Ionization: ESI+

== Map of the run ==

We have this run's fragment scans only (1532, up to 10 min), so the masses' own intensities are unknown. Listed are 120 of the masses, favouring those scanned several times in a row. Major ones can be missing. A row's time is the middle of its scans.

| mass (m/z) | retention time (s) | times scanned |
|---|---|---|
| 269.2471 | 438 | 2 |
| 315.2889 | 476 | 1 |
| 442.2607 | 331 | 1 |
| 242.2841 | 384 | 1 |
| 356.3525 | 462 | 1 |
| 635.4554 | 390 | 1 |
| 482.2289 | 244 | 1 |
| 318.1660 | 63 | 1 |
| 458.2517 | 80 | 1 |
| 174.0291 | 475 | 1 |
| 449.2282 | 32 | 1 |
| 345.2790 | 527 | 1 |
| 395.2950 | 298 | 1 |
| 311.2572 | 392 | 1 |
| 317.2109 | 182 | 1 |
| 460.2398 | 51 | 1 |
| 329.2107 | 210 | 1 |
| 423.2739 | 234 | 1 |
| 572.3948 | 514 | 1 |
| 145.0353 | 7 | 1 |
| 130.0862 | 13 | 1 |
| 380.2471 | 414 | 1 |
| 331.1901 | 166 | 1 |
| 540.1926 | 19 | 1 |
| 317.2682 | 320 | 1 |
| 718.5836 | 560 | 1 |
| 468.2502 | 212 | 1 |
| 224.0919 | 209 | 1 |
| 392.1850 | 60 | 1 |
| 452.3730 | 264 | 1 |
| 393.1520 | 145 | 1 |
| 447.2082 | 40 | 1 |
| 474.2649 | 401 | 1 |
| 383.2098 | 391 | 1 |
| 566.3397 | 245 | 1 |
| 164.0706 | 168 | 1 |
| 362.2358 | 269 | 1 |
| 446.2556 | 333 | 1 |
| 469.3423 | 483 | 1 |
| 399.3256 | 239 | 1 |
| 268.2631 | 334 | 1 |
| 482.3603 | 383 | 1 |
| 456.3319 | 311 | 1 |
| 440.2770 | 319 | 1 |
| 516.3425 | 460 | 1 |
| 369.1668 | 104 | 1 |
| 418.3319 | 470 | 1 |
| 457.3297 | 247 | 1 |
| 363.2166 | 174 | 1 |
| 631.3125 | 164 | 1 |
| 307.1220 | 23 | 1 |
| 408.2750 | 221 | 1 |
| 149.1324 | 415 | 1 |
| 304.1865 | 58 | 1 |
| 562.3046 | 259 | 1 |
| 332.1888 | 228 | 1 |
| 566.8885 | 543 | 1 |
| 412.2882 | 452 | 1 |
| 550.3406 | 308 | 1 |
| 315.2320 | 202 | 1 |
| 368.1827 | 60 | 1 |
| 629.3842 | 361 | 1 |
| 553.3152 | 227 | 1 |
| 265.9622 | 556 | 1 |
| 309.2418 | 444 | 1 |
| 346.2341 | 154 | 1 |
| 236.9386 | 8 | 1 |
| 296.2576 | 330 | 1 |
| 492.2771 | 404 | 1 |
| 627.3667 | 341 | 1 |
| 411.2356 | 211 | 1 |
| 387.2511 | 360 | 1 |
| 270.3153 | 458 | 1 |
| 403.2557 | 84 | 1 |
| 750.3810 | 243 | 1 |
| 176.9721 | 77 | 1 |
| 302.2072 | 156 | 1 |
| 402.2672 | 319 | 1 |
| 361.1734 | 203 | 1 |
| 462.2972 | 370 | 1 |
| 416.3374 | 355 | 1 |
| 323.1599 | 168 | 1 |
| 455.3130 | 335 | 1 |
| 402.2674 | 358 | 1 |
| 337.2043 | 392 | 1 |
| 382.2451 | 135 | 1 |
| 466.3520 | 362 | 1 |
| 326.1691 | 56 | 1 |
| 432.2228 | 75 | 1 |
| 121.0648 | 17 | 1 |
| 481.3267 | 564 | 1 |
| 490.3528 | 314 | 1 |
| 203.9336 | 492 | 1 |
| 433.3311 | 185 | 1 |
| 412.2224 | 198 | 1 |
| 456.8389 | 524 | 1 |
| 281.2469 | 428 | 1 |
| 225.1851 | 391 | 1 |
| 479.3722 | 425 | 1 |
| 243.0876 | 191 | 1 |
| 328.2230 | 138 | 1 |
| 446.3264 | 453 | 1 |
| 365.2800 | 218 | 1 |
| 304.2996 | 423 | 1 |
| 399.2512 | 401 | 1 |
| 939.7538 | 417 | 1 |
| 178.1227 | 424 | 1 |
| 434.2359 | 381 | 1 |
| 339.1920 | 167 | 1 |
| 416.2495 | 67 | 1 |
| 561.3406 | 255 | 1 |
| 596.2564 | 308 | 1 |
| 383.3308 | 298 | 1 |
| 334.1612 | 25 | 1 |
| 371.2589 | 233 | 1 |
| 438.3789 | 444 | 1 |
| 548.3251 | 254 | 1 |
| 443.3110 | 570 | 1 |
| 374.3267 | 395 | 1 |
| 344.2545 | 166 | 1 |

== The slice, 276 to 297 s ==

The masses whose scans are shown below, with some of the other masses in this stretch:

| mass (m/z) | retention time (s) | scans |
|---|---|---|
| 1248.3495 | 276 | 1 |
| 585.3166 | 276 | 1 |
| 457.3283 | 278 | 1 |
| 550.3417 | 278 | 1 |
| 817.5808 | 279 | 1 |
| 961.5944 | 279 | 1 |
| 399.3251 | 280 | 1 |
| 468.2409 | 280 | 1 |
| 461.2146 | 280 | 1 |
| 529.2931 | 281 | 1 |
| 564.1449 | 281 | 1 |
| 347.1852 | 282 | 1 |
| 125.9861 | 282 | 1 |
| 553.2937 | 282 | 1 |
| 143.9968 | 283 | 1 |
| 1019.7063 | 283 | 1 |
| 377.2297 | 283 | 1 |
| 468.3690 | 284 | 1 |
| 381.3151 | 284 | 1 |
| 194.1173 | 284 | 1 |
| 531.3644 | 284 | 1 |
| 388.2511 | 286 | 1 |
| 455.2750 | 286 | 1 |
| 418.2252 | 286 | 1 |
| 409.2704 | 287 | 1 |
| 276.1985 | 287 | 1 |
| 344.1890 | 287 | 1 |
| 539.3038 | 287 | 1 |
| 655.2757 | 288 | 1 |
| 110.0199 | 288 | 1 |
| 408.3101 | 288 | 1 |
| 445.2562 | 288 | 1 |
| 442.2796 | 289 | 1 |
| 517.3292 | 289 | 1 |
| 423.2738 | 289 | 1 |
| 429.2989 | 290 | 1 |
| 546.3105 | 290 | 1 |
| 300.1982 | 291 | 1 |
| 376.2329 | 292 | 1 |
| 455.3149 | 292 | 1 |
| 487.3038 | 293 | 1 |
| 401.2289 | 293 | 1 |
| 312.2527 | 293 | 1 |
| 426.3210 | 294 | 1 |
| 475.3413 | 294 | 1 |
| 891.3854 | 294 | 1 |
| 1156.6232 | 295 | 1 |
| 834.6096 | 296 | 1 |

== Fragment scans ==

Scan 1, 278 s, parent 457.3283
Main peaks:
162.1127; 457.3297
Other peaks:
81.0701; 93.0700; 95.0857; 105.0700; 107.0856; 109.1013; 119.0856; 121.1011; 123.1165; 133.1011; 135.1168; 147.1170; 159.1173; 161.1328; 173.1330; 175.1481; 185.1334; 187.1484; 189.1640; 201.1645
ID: Best ion formula, uncertain: C29H45O4+. This scan alone may not settle the call. Estimated probability 0.82.
Fragment ions:
- 457.3297 C29H45O4+ precursor
- 201.1645 C15H21+
- 189.1640 C14H21+
- 187.1484 C14H19+
- 185.1334 C14H17+
- 175.1481 C13H19+
- 173.1330 C13H17+
- 161.1328 C12H17+
- 159.1173 C12H15+
- 147.1170 C11H15+
- 135.1168 C10H15+
- 133.1011 C10H13+
- 123.1165 C9H15+
- 121.1011 C9H13+
- 119.0856 C9H11+
- 109.1013 C8H13+
- 107.0856 C8H11+
- 105.0700 C8H9+
- 95.0857 C7H11+
- 93.0700 C7H9+
- 81.0701 C6H9+

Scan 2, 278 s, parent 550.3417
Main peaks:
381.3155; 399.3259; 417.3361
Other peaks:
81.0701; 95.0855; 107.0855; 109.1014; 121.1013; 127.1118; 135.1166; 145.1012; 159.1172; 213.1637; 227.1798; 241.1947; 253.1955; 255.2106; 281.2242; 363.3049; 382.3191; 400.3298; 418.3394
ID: Ion C27H52NO8S+, likely [M+NH4]+ of C27H48O8S; structure open.

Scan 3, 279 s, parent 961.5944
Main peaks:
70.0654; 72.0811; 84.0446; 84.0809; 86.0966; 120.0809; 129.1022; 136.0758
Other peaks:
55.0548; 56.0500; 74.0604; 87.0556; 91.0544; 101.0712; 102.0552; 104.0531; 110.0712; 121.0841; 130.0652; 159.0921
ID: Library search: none. No confident formula. Fragments with one fitting formula: 159.0921 C10H11N2+, 120.0809 C8H10N+, 110.0712 C5H8N3+, 102.0552 C4H8NO2+, 101.0712 C4H9N2O+, 91.0544 C7H7+, 87.0556 C3H7N2O+, 86.0966 C5H12N+, 84.0809 C5H10N+, 84.0446 C4H6NO+, 74.0604 C3H8NO+, 72.0811 C4H10N+, 70.0654 C4H8N+, 56.0500 C3H6N+, 55.0548 C4H7+. Commonly read as 120.0809 (phenylalanine immonium), 110.0712 (histidine immonium), 86.0966 (leucine or isoleucine immonium), though other structures fit.

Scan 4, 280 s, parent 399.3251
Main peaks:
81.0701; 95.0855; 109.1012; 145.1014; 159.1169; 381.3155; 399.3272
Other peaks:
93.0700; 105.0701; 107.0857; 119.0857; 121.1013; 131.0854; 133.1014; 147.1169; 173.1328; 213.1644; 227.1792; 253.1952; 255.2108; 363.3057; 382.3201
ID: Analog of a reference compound (CC(C)CCCC(C)C1CCC2C3CC4OC45CC(O)CCC5(C)C3CCC12C); mass difference -4.0313, -H4. Ion C27H43O2+, neutral C27H42O2. Probably four fewer hydrogens (two more double bonds or rings); the site is not known. The formula is firmer than the structure.
Fragment ions:
- 399.3272 C27H43O2+ precursor
- 381.3155 C27H41O+
- 363.3057 C27H39+
- 255.2108 C19H27+
- 227.1792 C17H23+
- 213.1644 C16H21+
- 173.1328 C13H17+
- 159.1169 C12H15+
- 147.1169 C11H15+
- 145.1014 C11H13+
- 133.1014 C10H13+
- 131.0854 C10H11+
- 121.1013 C9H13+
- 119.0857 C9H11+
- 109.1012 C8H13+
- 107.0857 C8H11+
- 105.0701 C8H9+
- 95.0855 C7H11+
- 93.0700 C7H9+
- 81.0701 C6H9+

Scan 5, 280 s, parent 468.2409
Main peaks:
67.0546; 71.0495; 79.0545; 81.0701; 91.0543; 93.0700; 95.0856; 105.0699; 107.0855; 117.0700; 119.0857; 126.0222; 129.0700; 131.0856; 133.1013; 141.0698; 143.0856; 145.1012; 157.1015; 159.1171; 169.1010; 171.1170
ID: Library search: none. Formula candidates: C24H38NO6S+ 0.81. If C24H38NO6S+: fragment formulas: 171.1170 C13H15+, 169.1010 C13H13+, 159.1171 C12H15+, 157.1015 C12H13+, 145.1012 C11H13+, 143.0856 C11H11+, 141.0698 C11H9+, 133.1013 C10H13+, 131.0856 C10H11+, 129.0700 C10H9+, 126.0222 C2H8NO3S+, 119.0857 C9H11+, 117.0700 C9H9+, 107.0855 C8H11+, 105.0699 C8H9+, 95.0856 C7H11+, 93.0700 C7H9+, 91.0543 C7H7+, 81.0701 C6H9+, 79.0545 C6H7+, 71.0495 C4H7O+, 67.0546 C5H7+.

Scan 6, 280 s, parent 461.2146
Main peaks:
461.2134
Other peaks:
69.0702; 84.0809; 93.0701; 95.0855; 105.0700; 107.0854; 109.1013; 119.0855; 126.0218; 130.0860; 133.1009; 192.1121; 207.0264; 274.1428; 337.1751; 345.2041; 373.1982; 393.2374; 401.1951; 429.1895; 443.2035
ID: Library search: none. Formula candidates: C24H28F3N4O2+ 0.22. Precursor loses H2O to 443.2035, CH4O to 429.1895, C2H4O2 to 401.1951. Fragments with one fitting formula: 133.1009 C10H13+, 119.0855 C9H11+, 109.1013 C8H13+, 107.0854 C8H11+, 105.0700 C8H9+, 95.0855 C7H11+, 93.0701 C7H9+, 84.0809 C5H10N+, 69.0702 C5H9+. Commonly read as 84.0809 (lysine or pipecolate immonium), though other structures fit.

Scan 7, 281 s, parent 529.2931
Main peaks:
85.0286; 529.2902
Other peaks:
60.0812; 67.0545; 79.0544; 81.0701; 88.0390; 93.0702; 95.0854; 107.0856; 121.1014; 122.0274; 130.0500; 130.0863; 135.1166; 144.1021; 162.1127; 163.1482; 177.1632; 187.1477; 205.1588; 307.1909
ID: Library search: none. Formula candidates: C26H45N2O7S+ 0.24. Fragments with one fitting formula: 163.1482 C12H19+, 162.1127 C7H16NO3+, 144.1021 C7H14NO2+, 135.1166 C10H15+, 130.0500 C5H8NO3+, 121.1014 C9H13+, 107.0856 C8H11+, 95.0854 C7H11+, 93.0702 C7H9+, 85.0286 C4H5O2+, 81.0701 C6H9+, 79.0544 C6H7+, 67.0545 C5H7+, 60.0812 C3H10N+. Commonly read as 85.0286 (the acylcarnitine marker), though other structures fit.

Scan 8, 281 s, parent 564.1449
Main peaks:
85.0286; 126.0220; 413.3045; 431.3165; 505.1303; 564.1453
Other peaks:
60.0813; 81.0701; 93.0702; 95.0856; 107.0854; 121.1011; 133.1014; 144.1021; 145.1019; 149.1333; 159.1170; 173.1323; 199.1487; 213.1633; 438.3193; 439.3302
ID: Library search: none. No confident formula. Fragments with one fitting formula: 173.1323 C13H17+, 159.1170 C12H15+, 149.1333 C11H17+, 145.1019 C11H13+, 144.1021 C7H14NO2+, 133.1014 C10H13+, 121.1011 C9H13+, 107.0854 C8H11+, 95.0856 C7H11+, 93.0702 C7H9+, 85.0286 C4H5O2+, 81.0701 C6H9+, 60.0813 C3H10N+. Commonly read as 85.0286 (the acylcarnitine marker), though other structures fit.

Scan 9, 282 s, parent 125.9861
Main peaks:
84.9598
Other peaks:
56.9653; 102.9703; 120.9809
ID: Probably not a sample metabolite as such: calcium adduct ion, CaC3H4NO2+. Estimated probability 0.65.

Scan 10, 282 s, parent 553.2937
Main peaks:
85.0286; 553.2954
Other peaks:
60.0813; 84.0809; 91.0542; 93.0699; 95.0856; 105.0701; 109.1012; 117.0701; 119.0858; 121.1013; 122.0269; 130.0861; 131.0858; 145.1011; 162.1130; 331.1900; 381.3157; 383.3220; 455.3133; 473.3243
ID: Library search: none. Formula candidates: C28H45N2O7S+ 0.15. Fragments with one fitting formula: 162.1130 C7H16NO3+, 145.1011 C11H13+, 131.0858 C10H11+, 121.1013 C9H13+, 119.0858 C9H11+, 117.0701 C9H9+, 109.1012 C8H13+, 105.0701 C8H9+, 95.0856 C7H11+, 93.0699 C7H9+, 91.0542 C7H7+, 85.0286 C4H5O2+, 84.0809 C5H10N+, 60.0813 C3H10N+. Commonly read as 85.0286 (the acylcarnitine marker), though other structures fit.

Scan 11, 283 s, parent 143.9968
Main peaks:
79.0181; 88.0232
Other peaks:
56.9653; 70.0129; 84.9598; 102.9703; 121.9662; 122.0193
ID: Reads as inorganic or metal-containing ion. This scan alone may not settle the call. Estimated probability 0.78.

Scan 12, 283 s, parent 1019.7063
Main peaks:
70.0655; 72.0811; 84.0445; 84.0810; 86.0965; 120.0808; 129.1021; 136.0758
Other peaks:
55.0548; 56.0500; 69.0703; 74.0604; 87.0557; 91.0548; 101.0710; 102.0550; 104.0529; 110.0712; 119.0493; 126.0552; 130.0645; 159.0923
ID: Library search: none. No confident formula. Fragments with one fitting formula: 130.0645 C9H8N+, 126.0552 C6H8NO2+, 120.0808 C8H10N+, 110.0712 C5H8N3+, 102.0550 C4H8NO2+, 86.0965 C5H12N+, 84.0810 C5H10N+, 84.0445 C4H6NO+, 74.0604 C3H8NO+, 72.0811 C4H10N+, 70.0655 C4H8N+, 69.0703 C5H9+, 56.0500 C3H6N+, 55.0548 C4H7+. Commonly read as 120.0808 (phenylalanine immonium), 110.0712 (histidine immonium), 86.0965 (leucine or isoleucine immonium), though other structures fit.

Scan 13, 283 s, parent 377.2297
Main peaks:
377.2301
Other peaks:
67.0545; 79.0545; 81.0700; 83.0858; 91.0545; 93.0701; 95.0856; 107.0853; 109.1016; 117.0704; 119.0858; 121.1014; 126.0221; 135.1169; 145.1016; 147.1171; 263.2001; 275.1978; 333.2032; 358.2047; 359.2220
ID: Best ion formula, uncertain: C20H34NaO5+. This scan alone may not settle the call. Estimated probability 0.84.
Fragment ions:
- 377.2301 C20H34NaO5+ precursor
- 333.2032 C18H30NaO4+
- 275.1978 C16H28NaO2+
- 263.2001 C17H27O2+
- 147.1171 C11H15+
- 145.1016 C11H13+
- 135.1169 C10H15+
- 121.1014 C9H13+
- 119.0858 C9H11+
- 117.0704 C9H9+
- 109.1016 C8H13+
- 107.0853 C8H11+
- 95.0856 C7H11+
- 93.0701 C7H9+
- 91.0545 C7H7+
- 83.0858 C6H11+
- 81.0700 C6H9+
- 79.0545 C6H7+
- 67.0545 C5H7+
Candidates for C20H34O5 [M+Na]+, with the chance of each:
- dinoprost, CCCCCC(O)C=CC1C(O)CC(O)C1CC=CCCCC(=O)O (16%)
- alprostadil, CCCCCC(O)C=CC1C(O)CC(=O)C1CCCCCCC(=O)O (7%)
- PGD1, CCCCCC(O)C=CC1C(=O)CC(O)C1CCCCCCC(=O)O (5%)
- none of these (72%)

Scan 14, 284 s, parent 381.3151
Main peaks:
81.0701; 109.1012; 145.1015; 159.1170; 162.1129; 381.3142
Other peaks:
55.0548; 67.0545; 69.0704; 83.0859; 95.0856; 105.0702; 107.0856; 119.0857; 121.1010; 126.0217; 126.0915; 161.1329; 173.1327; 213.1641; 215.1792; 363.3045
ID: Composition C27H41O+; not identified further. Estimated probability 1.00. Likely class: Steroids and steroid derivatives.
Fragment ions:
- 381.3142 C27H41O+ precursor
- 363.3045 C27H39+
- 215.1792 C16H23+
- 213.1641 C16H21+
- 173.1327 C13H17+
- 161.1329 C12H17+
- 159.1170 C12H15+
- 145.1015 C11H13+
- 121.1010 C9H13+
- 119.0857 C9H11+
- 109.1012 C8H13+
- 107.0856 C8H11+
- 105.0702 C8H9+
- 95.0856 C7H11+
- 83.0859 C6H11+
- 81.0701 C6H9+
- 69.0704 C5H9+
- 67.0545 C5H7+
- 55.0548 C4H7+

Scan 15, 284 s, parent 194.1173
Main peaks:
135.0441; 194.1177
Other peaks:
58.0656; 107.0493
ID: [M]+ of C11H16NO2; best candidate, uncertain: (4-carboxyphenyl)methyl-trimethylazanium, C[N+](C)(C)Cc1ccc(C(=O)O)cc1. Estimated probability 0.58.
Fragment ions:
- 194.1177 C11H16NO2+ precursor
- 135.0441 C8H7O2+
- 107.0493 C7H7O+
- 58.0656 C3H8N+
Candidates for C11H16NO2 [M]+, with the chance of each:
- (4-carboxyphenyl)methyl-trimethylazanium, C[N+](C)(C)Cc1ccc(C(=O)O)cc1 (58%)
- (3-carboxyphenyl)methyl-trimethylazanium, C[N+](C)(C)Cc1cccc(C(=O)O)c1 (6%)
- none of these (36%)

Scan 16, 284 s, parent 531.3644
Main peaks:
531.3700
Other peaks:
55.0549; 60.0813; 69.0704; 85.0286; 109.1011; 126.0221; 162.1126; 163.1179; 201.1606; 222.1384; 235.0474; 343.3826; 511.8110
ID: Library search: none. Formula candidates: C27H51N2O8+ 0.25. Fragments with one fitting formula: 109.1011 C8H13+, 85.0286 C4H5O2+, 69.0704 C5H9+, 60.0813 C3H10N+, 55.0549 C4H7+. Commonly read as 85.0286 (the acylcarnitine marker), though other structures fit.

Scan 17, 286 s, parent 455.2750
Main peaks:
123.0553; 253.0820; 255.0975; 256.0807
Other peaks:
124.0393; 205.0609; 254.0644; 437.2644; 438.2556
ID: Best ion formula, uncertain: C23H39N2O7+. Estimated probability 0.78.
Fragment ions:
- 437.2644 C23H37N2O6+
- 256.0807 C11H14NO6+
- 255.0975 C11H15N2O5+
- 253.0820 C11H13N2O5+
- 205.0609 C10H9N2O3+
- 124.0393 C6H6NO2+
- 123.0553 C6H7N2O+

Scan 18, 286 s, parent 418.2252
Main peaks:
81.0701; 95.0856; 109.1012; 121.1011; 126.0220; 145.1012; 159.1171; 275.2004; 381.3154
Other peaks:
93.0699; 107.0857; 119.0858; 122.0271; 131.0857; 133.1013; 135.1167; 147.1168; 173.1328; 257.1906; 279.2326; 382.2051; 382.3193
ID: Best ion formula, uncertain: C20H36NO6S+. Estimated probability 0.69.
Fragment ions:
- 382.2051 C20H32NO4S+
- 279.2326 C18H31O2+
- 275.2004 C18H27O2+
- 257.1906 C18H25O+
- 173.1328 C13H17+
- 159.1171 C12H15+
- 147.1168 C11H15+
- 145.1012 C11H13+
- 135.1167 C10H15+
- 133.1013 C10H13+
- 131.0857 C10H11+
- 126.0220 C2H8NO3S+
- 122.0271 C3H8NO2S+
- 121.1011 C9H13+
- 119.0858 C9H11+
- 109.1012 C8H13+
- 107.0857 C8H11+
- 95.0856 C7H11+
- 93.0699 C7H9+
- 81.0701 C6H9+

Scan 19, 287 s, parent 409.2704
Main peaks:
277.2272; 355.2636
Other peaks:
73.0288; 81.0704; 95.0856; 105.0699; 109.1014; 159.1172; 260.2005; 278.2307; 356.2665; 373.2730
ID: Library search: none. No confident formula. Precursor loses C5H8O4 to 277.2272. Fragments with one fitting formula: 81.0704 C6H9+.

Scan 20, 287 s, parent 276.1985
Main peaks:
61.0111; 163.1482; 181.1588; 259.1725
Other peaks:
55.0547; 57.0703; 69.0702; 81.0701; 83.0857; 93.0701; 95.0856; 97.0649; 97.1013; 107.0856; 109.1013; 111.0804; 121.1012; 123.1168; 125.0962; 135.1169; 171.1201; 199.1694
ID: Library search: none. Formula candidates: C14H30NO2S+ 0.82. If right, neutral C14H29NO2S, [M+H]+. If C14H30NO2S+: fragments: 259.1725 C14H27O2S+, 199.1694 C12H23O2+, 181.1588 C12H21O+, 171.1201 C10H19S+, 163.1482 C12H19+, 135.1169 C10H15+, 125.0962 C8H13O+, 123.1168 C9H15+, 121.1012 C9H13+, 111.0804 C7H11O+, 109.1013 C8H13+, 107.0856 C8H11+, 97.1013 C7H13+, 97.0649 C6H9O+, 95.0856 C7H11+, 93.0701 C7H9+, 83.0857 C6H11+, 81.0701 C6H9+, 69.0702 C5H9+, 61.0111 C2H5S+, 57.0703 C4H9+, 55.0547 C4H7+. Precursor loses NH3 to 259.1725.

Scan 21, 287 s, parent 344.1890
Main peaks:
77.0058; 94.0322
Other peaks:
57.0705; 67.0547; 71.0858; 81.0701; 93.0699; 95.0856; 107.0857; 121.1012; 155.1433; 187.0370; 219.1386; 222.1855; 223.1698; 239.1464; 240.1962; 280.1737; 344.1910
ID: Ion C17H30NO4S+, likely [M+H]+ of C17H29NO4S; structure open. This scan alone may not settle the call. Estimated probability 0.73.
Fragment ions:
- 344.1910 C17H30NO4S+ precursor
- 280.1737 C16H26NOS+
- 240.1962 C14H26NO2+
- 239.1464 C14H23OS+
- 223.1698 C14H23O2+
- 222.1855 C14H24NO+
- 219.1386 C14H19O2+
- 155.1433 C10H19O+
- 121.1012 C9H13+
- 107.0857 C8H11+
- 95.0856 C7H11+
- 94.0322 C2H8NOS+
- 93.0699 C7H9+
- 81.0701 C6H9+
- 77.0058 C2H5OS+
- 71.0858 C5H11+
- 67.0547 C5H7+
- 57.0705 C4H9+

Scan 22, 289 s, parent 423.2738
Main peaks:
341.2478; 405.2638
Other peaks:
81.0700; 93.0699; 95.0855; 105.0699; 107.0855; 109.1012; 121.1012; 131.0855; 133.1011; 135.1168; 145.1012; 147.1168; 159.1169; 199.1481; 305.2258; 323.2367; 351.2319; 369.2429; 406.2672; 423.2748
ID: Level 3: related to the [M+H]+ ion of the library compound, CC(CCC(=O)O)C1CCC2C3C(=O)C(O)C4CC(O)CCC4(C)C3CCC12C, with +O (+15.9949 Da). Formula C24H38O6, [M+H]+. The formula is firmer than the structure.
Fragment ions:
- 423.2748 C24H39O6+ precursor
- 405.2638 C24H37O5+
- 369.2429 C24H33O3+
- 351.2319 C24H31O2+
- 341.2478 C23H33O2+
- 323.2367 C23H31O+
- 199.1481 C15H19+
- 159.1169 C12H15+
- 147.1168 C11H15+
- 145.1012 C11H13+
- 135.1168 C10H15+
- 133.1011 C10H13+
- 131.0855 C10H11+
- 121.1012 C9H13+
- 109.1012 C8H13+
- 107.0855 C8H11+
- 105.0699 C8H9+
- 95.0855 C7H11+
- 93.0699 C7H9+
- 81.0700 C6H9+

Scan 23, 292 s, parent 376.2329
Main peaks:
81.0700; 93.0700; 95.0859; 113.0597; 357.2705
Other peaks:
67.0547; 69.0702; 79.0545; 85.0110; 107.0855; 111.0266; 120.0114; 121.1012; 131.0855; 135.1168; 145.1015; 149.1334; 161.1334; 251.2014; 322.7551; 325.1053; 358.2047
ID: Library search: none. No confident formula. Fragments with one fitting formula: 161.1334 C12H17+, 149.1334 C11H17+, 145.1015 C11H13+, 135.1168 C10H15+, 131.0855 C10H11+, 121.1012 C9H13+, 107.0855 C8H11+, 95.0859 C7H11+, 93.0700 C7H9+, 81.0700 C6H9+, 79.0545 C6H7+, 69.0702 C5H9+, 67.0547 C5H7+.

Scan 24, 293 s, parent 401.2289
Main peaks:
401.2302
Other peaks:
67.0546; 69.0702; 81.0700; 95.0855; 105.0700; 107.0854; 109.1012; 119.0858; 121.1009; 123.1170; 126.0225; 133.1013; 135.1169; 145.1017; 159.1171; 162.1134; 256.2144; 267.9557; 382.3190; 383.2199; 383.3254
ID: Ion C22H34NaO5+, likely [M+Na]+ of C22H34O5; structure open. Estimated probability 0.94.
Fragment ions:
- 401.2302 C22H34NaO5+ precursor
- 383.2199 C22H32NaO4+
- 159.1171 C12H15+
- 145.1017 C11H13+
- 135.1169 C10H15+
- 133.1013 C10H13+
- 123.1170 C9H15+
- 121.1009 C9H13+
- 119.0858 C9H11+
- 109.1012 C8H13+
- 107.0854 C8H11+
- 105.0700 C8H9+
- 95.0855 C7H11+
- 81.0700 C6H9+
- 69.0702 C5H9+
- 67.0546 C5H7+

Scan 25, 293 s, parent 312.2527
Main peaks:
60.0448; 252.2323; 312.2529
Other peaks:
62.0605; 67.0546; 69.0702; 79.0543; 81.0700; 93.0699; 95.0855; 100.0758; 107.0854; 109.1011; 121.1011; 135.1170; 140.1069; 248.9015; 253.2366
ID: Composition C18H34NO3+; not identified further. Estimated probability 0.98.
Fragment ions:
- 312.2529 C18H34NO3+ precursor
- 252.2323 C16H30NO+
- 140.1069 C8H14NO+
- 135.1170 C10H15+
- 121.1011 C9H13+
- 109.1011 C8H13+
- 107.0854 C8H11+
- 100.0758 C5H10NO+
- 95.0855 C7H11+
- 93.0699 C7H9+
- 81.0700 C6H9+
- 79.0543 C6H7+
- 69.0702 C5H9+
- 67.0546 C5H7+
- 62.0605 C2H8NO+
- 60.0448 C2H6NO+

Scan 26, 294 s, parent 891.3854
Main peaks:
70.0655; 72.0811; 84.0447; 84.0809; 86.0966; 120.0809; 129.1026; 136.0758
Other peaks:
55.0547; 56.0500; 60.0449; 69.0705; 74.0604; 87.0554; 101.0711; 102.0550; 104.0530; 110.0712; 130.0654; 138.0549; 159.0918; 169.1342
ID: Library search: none. No confident formula. Fragments with one fitting formula: 159.0918 C10H11N2+, 130.0654 C9H8N+, 129.1026 C6H13N2O+, 120.0809 C8H10N+, 110.0712 C5H8N3+, 102.0550 C4H8NO2+, 101.0711 C4H9N2O+, 87.0554 C3H7N2O+, 86.0966 C5H12N+, 84.0809 C5H10N+, 84.0447 C4H6NO+, 74.0604 C3H8NO+, 72.0811 C4H10N+, 70.0655 C4H8N+, 56.0500 C3H6N+, 55.0547 C4H7+. Commonly read as 120.0809 (phenylalanine immonium), 110.0712 (histidine immonium), 86.0966 (leucine or isoleucine immonium), though other structures fit.

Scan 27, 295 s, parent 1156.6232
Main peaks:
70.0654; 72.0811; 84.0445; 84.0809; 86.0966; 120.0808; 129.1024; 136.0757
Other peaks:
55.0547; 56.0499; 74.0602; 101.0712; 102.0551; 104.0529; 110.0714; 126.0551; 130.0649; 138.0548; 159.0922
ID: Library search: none. No confident formula. Fragments with one fitting formula: 159.0922 C10H11N2+, 130.0649 C9H8N+, 129.1024 C6H13N2O+, 126.0551 C6H8NO2+, 120.0808 C8H10N+, 101.0712 C4H9N2O+, 86.0966 C5H12N+, 84.0809 C5H10N+, 84.0445 C4H6NO+, 74.0602 C3H8NO+, 72.0811 C4H10N+, 70.0654 C4H8N+, 56.0499 C3H6N+, 55.0547 C4H7+. Commonly read as 120.0808 (phenylalanine immonium), 86.0966 (leucine or isoleucine immonium), 84.0809 (lysine or pipecolate immonium), though other structures fit.

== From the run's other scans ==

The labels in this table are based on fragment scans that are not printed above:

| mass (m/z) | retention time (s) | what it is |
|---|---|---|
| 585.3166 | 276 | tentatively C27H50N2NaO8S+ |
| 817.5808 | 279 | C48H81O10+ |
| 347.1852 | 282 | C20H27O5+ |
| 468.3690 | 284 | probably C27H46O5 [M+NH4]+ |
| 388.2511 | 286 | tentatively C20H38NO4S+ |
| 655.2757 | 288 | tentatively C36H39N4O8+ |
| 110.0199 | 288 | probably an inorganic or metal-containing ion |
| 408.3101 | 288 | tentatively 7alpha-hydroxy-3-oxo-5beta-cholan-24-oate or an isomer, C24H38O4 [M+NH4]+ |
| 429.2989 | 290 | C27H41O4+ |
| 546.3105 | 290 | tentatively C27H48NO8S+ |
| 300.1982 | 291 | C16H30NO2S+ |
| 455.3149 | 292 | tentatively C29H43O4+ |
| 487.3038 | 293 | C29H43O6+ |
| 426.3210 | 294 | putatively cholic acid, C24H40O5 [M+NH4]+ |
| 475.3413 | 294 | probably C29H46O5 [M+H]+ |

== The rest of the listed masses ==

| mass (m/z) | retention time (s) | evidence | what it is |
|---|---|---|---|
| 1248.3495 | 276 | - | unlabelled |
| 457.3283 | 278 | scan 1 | tentatively C29H45O4+ |
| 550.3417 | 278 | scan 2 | probably C27H48O8S [M+NH4]+ |
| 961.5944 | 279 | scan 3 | unlabelled |
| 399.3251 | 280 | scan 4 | C27H43O2+ |
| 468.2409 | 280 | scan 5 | unlabelled |
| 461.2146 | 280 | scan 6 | unlabelled |
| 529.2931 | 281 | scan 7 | unlabelled |
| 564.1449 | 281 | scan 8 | unlabelled |
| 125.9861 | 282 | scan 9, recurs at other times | probably a calcium adduct ion (perhaps background, or a peak's tail) |
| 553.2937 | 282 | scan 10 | unlabelled |
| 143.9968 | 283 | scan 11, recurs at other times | probably an inorganic or metal-containing ion (perhaps background, or a peak's tail) |
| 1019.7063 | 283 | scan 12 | unlabelled |
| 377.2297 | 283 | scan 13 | tentatively C20H34NaO5+ |
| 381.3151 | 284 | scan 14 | C27H41O+ |
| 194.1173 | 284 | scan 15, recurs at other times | tentatively (4-carboxyphenyl)methyl-trimethylazanium, C11H16NO2 [M]+, usually a lab contaminant (perhaps background, or a peak's tail) |
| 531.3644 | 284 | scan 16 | unlabelled |
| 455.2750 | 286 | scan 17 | tentatively C23H39N2O7+ |
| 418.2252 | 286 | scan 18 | tentatively C20H36NO6S+ |
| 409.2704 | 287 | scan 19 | unlabelled |
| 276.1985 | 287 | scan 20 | unlabelled |
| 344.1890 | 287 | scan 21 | probably C17H29NO4S [M+H]+ |
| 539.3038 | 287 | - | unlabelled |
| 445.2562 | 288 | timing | probably [M+Na]+ of the molecule that gives 423.2738 (C24H38O6) |
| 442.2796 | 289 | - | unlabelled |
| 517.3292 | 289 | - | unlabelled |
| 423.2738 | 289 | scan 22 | probably C24H38O6 [M+H]+ |
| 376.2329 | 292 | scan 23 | unlabelled |
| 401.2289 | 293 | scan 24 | probably C22H34O5 [M+Na]+ |
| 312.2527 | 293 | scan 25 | C18H34NO3+ |
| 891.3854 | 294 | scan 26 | unlabelled |
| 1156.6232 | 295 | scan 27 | unlabelled |
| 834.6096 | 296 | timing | probably [2M+NH4]+ of the molecule that gives 426.3210 (putatively cholic acid) |

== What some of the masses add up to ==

- At 289 s, 2 masses probably come from one molecule, C24H38O6: 423.2738 [M+H]+ and 445.2562 [M+Na]+.
- At 294 s, 2 masses probably come from one molecule, putatively cholic acid (C24H40O5): 426.3210 [M+NH4]+ and 834.6096 [2M+NH4]+.